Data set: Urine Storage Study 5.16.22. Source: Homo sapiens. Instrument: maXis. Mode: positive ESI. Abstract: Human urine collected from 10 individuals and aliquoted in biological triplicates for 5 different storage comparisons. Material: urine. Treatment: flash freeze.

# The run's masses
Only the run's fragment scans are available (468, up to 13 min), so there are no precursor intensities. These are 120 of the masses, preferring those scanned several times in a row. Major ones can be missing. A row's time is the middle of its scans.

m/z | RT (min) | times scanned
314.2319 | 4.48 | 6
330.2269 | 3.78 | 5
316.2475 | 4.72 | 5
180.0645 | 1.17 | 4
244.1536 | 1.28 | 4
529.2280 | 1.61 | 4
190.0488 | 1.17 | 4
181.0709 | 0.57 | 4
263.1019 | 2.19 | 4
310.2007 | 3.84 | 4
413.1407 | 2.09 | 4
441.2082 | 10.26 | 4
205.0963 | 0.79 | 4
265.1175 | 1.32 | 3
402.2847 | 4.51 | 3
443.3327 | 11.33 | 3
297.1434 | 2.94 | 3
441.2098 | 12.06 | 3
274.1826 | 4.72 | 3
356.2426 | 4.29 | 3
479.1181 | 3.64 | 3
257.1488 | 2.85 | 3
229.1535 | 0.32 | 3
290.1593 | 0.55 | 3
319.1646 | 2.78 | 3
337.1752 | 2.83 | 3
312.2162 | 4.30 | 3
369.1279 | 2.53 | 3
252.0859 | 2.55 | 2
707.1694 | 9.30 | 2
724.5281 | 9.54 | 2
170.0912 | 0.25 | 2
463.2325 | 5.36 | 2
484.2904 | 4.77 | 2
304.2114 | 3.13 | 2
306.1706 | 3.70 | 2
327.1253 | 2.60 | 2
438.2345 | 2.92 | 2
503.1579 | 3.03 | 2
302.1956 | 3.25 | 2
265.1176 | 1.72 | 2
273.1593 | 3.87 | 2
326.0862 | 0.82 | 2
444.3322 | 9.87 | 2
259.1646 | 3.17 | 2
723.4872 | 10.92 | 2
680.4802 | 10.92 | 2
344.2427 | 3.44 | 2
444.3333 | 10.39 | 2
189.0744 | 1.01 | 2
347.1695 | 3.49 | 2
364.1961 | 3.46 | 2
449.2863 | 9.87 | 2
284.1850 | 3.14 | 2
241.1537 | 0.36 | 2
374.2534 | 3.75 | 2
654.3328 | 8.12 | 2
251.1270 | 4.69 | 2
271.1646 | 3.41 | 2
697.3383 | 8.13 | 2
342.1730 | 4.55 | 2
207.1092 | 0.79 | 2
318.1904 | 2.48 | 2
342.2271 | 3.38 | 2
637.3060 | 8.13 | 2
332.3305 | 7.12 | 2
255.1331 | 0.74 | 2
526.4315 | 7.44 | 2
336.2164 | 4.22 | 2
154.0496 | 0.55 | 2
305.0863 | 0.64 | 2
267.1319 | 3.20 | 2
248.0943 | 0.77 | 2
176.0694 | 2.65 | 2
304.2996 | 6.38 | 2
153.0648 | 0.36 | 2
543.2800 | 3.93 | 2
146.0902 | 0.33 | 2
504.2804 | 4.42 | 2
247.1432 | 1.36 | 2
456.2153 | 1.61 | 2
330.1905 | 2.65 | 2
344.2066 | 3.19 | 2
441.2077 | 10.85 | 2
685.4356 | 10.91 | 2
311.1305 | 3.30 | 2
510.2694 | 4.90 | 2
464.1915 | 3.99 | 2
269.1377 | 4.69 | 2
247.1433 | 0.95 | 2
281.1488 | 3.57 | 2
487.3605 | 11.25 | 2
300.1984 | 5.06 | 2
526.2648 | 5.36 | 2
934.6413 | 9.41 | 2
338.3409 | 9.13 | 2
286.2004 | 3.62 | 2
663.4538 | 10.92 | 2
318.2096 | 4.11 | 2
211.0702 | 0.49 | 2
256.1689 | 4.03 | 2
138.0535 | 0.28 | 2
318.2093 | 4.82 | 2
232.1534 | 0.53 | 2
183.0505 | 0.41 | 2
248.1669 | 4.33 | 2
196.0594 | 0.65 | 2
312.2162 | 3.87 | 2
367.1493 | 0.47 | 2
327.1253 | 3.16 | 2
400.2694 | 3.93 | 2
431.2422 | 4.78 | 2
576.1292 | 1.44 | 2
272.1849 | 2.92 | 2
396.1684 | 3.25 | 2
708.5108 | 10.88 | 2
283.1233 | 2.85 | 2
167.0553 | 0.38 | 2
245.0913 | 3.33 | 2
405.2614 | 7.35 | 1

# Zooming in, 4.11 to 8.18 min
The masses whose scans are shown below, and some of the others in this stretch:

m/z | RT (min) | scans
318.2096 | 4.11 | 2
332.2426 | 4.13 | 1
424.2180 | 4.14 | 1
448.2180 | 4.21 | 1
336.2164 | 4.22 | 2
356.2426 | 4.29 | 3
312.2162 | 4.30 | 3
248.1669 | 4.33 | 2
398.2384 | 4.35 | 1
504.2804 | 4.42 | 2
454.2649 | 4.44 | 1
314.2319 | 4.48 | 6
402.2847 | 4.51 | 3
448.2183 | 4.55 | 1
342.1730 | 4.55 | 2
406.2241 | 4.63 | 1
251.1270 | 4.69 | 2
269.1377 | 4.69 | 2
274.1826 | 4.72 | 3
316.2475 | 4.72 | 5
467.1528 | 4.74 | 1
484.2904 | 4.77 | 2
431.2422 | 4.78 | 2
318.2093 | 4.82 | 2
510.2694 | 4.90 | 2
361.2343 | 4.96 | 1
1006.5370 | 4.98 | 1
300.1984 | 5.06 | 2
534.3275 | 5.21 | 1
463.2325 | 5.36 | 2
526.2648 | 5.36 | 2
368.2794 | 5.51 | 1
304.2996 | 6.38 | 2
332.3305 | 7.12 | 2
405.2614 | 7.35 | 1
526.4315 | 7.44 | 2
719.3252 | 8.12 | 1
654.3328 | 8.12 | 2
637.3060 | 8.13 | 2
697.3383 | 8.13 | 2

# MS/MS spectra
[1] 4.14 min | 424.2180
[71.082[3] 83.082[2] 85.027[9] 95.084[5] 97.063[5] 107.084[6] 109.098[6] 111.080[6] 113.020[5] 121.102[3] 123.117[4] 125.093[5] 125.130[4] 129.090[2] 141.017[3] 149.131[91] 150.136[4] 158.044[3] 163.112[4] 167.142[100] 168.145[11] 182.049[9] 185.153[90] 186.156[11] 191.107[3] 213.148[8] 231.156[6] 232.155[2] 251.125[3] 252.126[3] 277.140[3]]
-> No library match. No confident formula. Fragments with one fitting formula: 167.142 C11H19O+, 149.131 C11H17+, 111.080 C7H11O+, 107.084 C8H11+, 85.027 C4H5O2+.

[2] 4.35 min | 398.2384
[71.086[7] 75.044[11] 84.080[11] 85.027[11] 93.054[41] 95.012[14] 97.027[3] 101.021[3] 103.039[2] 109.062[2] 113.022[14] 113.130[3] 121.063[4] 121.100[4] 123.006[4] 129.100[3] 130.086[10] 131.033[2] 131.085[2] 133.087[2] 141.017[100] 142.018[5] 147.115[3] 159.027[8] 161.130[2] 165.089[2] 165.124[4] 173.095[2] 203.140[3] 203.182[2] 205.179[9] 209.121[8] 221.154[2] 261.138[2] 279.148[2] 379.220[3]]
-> C17H36NO9+; most likely C17H32O9 as [M+NH4]+. No structure assigned. Estimated probability 0.99.
Annotated peaks:
m/z 159.027 C6H7O5+
m/z 141.017 C6H5O4+
m/z 121.063 C8H9O+
m/z 113.022 C5H5O3+
m/z 95.012 C5H3O2+
m/z 93.054 C3H9O3+
m/z 85.027 C4H5O2+
m/z 75.044 C3H7O2+
m/z 71.086 C5H11+

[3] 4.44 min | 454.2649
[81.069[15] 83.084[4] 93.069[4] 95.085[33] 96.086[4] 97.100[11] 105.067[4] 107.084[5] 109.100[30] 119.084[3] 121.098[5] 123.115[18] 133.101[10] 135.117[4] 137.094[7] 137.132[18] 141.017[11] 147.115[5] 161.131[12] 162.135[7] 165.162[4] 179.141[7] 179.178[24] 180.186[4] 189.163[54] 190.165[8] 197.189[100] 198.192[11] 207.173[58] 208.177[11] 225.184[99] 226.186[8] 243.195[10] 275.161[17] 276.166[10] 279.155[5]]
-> C20H40NO10+; most likely C20H36O10 as [M+NH4]+. No structure assigned. Estimated probability 0.97. Class: Fatty Acyls.
Annotated peaks:
m/z 275.161 C17H23O3+
m/z 225.184 C14H25O2+
m/z 207.173 C14H23O+
m/z 197.189 C13H25O+
m/z 179.178 C13H23+
m/z 179.141 C12H19O+
m/z 165.162 C12H21+
m/z 161.131 C12H17+
m/z 147.115 C11H15+
m/z 141.017 C6H5O4+
m/z 137.132 C10H17+
m/z 137.094 C9H13O+
m/z 123.115 C9H15+
m/z 109.100 C8H13+
m/z 107.084 C8H11+
m/z 97.100 C7H13+
m/z 95.085 C7H11+
m/z 83.084 C6H11+
m/z 81.069 C6H9+

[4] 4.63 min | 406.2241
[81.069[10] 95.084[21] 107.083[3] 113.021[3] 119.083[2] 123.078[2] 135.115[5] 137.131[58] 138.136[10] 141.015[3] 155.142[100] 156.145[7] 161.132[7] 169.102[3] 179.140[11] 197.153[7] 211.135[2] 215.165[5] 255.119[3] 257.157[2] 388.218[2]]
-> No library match. No confident formula. Fragments with one fitting formula: 161.132 C12H17+, 155.142 C10H19O+, 137.131 C10H17+, 95.084 C7H11+, 81.069 C6H9+.

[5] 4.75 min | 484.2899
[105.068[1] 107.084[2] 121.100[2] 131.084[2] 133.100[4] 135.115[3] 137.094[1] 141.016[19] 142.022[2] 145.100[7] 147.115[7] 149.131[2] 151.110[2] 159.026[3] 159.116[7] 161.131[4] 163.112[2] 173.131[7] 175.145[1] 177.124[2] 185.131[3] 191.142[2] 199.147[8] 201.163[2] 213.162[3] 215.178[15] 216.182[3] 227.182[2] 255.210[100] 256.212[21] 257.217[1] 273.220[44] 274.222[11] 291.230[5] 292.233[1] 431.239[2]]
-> [M+NH4]+ of C25H38O8; probably Androsterone glucuronide, CC12CCC3C(CCC4CC(OC5OC(C(=O)O)C(O)C(O)C5O)CCC43C)C1CCC2=O or a near isomer. Estimated probability 0.75. Class: Steroids and steroid derivatives.
Annotated peaks:
m/z 291.230 C19H31O2+
m/z 273.220 C19H29O+
m/z 255.210 C19H27+
m/z 215.178 C16H23+
m/z 199.147 C15H19+
m/z 173.131 C13H17+
m/z 161.131 C12H17+
m/z 159.116 C12H15+
m/z 147.115 C11H15+
m/z 145.100 C11H13+
m/z 141.016 C6H5O4+

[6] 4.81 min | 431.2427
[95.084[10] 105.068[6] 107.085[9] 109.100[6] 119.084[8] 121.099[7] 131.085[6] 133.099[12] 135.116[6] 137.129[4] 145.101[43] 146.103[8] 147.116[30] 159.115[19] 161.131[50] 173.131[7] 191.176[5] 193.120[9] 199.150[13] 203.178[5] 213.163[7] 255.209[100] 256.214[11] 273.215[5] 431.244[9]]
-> Appears at about the same time as scan 5, and together they fit one molecule, C25H38O8, as [M+NH4]+ there and [M+H-2H2O]+ here. [M+H-2H2O]+ of C25H38O8; probably Androsterone glucuronide, CC12CCC3C(CCC4CC(OC5OC(C(=O)O)C(O)C(O)C5O)CCC43C)C1CCC2=O or a near isomer. Estimated probability 0.81. Class: Steroids and steroid derivatives.
Annotated peaks:
m/z 255.209 C19H27+
m/z 213.163 C16H21+
m/z 203.178 C15H23+
m/z 193.120 C12H17O2+
m/z 173.131 C13H17+
m/z 161.131 C12H17+
m/z 159.115 C12H15+
m/z 147.116 C11H15+
m/z 135.116 C10H15+
m/z 133.099 C10H13+
m/z 131.085 C10H11+
m/z 121.099 C9H13+
m/z 119.084 C9H11+
m/z 109.100 C8H13+
m/z 107.085 C8H11+
m/z 105.068 C8H9+
m/z 95.084 C7H11+

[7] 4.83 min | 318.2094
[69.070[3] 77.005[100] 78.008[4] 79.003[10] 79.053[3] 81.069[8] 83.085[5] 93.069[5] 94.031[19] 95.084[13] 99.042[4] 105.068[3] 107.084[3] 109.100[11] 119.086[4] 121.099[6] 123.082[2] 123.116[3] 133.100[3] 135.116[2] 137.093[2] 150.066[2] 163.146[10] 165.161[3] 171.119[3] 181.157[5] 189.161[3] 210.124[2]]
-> C16H32NO3S+; most likely C16H31NO3S as [M+H]+. No structure assigned. Estimated probability 0.77.
Annotated peaks:
m/z 181.157 C12H21O+
m/z 163.146 C12H19+
m/z 121.099 C9H13+
m/z 109.100 C8H13+
m/z 95.084 C7H11+
m/z 94.031 C2H8NOS+
m/z 93.069 C7H9+
m/z 83.085 C6H11+
m/z 81.069 C6H9+
m/z 77.005 C2H5OS+

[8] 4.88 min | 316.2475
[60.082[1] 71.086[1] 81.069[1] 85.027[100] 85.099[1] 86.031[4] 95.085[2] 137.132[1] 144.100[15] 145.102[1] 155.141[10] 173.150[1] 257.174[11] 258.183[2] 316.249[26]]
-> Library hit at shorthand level: CAR 10:0 | C17H33NO4 | [M+H]+. Class: acylcarnitine.
Annotated peaks:
m/z 316.249 C17H34NO4+ (precursor)
m/z 155.141 C10H19O+
m/z 144.100 C7H14NO2+
m/z 95.085 C7H11+
m/z 85.027 C4H5O2+
m/z 81.069 C6H9+
m/z 71.086 C5H11+

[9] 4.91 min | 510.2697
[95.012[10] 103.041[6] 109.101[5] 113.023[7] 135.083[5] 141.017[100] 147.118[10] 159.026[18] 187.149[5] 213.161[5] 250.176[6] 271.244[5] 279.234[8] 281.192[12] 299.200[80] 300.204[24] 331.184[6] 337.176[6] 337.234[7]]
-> Best ion formula, uncertain: C26H40NO9+. This ion alone may not settle the call.

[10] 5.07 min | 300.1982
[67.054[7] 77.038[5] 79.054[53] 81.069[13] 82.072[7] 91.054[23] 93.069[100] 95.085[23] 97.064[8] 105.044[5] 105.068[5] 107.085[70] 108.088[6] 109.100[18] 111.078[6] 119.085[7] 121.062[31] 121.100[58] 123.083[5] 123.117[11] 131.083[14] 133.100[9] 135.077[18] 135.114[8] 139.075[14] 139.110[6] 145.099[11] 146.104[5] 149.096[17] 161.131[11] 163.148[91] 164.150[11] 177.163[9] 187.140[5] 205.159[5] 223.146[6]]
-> Best ion formula, uncertain: C16H30NO2S+. Estimated probability 0.65.
Annotated peaks:
m/z 177.163 C13H21+
m/z 163.148 C12H19+
m/z 161.131 C12H17+
m/z 145.099 C11H13+
m/z 139.110 C9H15O+
m/z 133.100 C10H13+
m/z 123.117 C9H15+
m/z 121.100 C9H13+
m/z 119.085 C9H11+
m/z 109.100 C8H13+
m/z 107.085 C8H11+
m/z 105.068 C8H9+
m/z 97.064 C6H9O+
m/z 95.085 C7H11+
m/z 93.069 C7H9+
m/z 91.054 C7H7+
m/z 81.069 C6H9+
m/z 79.054 C6H7+
m/z 77.038 C6H5+
m/z 67.054 C5H7+

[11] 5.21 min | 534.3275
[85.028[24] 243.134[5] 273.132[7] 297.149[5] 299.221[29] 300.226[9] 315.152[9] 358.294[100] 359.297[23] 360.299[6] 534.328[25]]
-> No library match. No confident formula. Neutral losses: C6H8O6 to 358.294. Fragments with one fitting formula: 85.028 C4H5O2+.

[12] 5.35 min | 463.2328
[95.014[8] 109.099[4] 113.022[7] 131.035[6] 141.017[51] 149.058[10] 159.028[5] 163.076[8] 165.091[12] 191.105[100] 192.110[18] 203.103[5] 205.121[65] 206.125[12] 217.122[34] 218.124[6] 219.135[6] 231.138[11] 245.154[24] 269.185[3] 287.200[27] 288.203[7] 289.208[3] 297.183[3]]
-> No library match. No confident formula. Neutral losses: C6H8O6 to 287.200. Fragments with one fitting formula: 141.017 C6H5O4+, 113.022 C5H5O3+.

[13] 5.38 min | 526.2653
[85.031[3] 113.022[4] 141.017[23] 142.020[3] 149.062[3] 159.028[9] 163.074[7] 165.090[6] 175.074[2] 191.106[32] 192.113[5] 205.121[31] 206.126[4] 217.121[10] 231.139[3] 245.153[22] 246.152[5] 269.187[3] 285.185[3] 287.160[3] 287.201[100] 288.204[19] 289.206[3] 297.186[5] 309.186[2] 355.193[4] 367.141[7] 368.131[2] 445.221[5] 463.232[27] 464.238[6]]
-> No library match. No confident formula. Fragments with one fitting formula: 165.090 C10H13O2+, 141.017 C6H5O4+.

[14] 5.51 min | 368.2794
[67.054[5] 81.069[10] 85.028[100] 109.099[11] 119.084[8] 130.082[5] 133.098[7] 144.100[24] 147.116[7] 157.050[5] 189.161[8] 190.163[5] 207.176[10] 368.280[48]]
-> Ion formula C21H38NO4+; adduct and structure open. Estimated probability 1.00. Class: Fatty Acyls.
Annotated peaks:
m/z 368.280 C21H38NO4+ (precursor)
m/z 147.116 C11H15+
m/z 144.100 C7H14NO2+
m/z 119.084 C9H11+
m/z 85.028 C4H5O2+
m/z 81.069 C6H9+
m/z 67.054 C5H7+

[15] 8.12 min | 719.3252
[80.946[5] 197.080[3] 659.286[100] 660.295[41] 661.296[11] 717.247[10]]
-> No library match. No confident formula.

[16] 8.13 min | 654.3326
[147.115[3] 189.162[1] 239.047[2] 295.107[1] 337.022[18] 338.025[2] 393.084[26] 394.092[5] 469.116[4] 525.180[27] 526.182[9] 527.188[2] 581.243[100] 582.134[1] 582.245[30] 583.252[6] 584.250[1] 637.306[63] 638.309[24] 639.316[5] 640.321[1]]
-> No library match. No confident formula.

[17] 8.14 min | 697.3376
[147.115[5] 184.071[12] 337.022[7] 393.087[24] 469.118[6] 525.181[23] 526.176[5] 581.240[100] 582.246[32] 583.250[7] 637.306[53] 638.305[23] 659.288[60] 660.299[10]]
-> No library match. No confident formula.

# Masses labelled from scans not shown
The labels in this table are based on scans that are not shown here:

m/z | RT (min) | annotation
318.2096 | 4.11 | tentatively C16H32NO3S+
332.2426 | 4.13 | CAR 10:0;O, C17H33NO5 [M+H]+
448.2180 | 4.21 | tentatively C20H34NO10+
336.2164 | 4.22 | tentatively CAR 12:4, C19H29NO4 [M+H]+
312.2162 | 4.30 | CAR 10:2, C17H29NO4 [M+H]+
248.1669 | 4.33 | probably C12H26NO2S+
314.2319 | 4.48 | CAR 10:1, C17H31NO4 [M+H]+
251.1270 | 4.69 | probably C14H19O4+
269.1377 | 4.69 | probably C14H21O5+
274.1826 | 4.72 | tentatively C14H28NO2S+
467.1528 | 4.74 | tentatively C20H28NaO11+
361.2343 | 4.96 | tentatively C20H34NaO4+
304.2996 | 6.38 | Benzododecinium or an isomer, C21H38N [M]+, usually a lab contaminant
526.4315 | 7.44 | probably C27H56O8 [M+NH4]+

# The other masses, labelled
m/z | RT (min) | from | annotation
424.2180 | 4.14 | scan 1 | unlabelled
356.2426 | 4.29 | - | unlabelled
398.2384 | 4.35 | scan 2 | probably C17H32O9 [M+NH4]+
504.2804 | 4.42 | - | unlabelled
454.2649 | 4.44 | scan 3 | probably C20H36O10 [M+NH4]+
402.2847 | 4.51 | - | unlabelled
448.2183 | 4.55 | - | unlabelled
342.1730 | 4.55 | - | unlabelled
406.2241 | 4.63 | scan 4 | unlabelled
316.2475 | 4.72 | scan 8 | putatively CAR 10:0, C17H33NO4 [M+H]+
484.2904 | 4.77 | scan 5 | likely Androsterone glucuronide or an isomer, C25H38O8 [M+NH4]+
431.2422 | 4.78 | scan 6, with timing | probably [M+H-2H2O]+ of the molecule that gives 484.2904 (likely Androsterone glucuronide or an isomer)
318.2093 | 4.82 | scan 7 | probably C16H31NO3S [M+H]+
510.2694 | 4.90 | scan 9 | tentatively C26H40NO9+
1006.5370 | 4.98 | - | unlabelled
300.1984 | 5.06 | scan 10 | tentatively C16H30NO2S+
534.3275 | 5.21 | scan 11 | unlabelled
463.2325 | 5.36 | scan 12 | unlabelled
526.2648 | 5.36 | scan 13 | unlabelled
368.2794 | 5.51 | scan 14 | C21H38NO4+
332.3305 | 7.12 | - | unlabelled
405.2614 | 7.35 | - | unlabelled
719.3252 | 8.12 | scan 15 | unlabelled
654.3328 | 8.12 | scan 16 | unlabelled
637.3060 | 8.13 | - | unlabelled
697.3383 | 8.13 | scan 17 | unlabelled

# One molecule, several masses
- At 4.77 min, 2 masses probably come from one molecule, likely Androsterone glucuronide or an isomer (C25H38O8): 484.2904 [M+NH4]+ and 431.2422 [M+H-2H2O]+.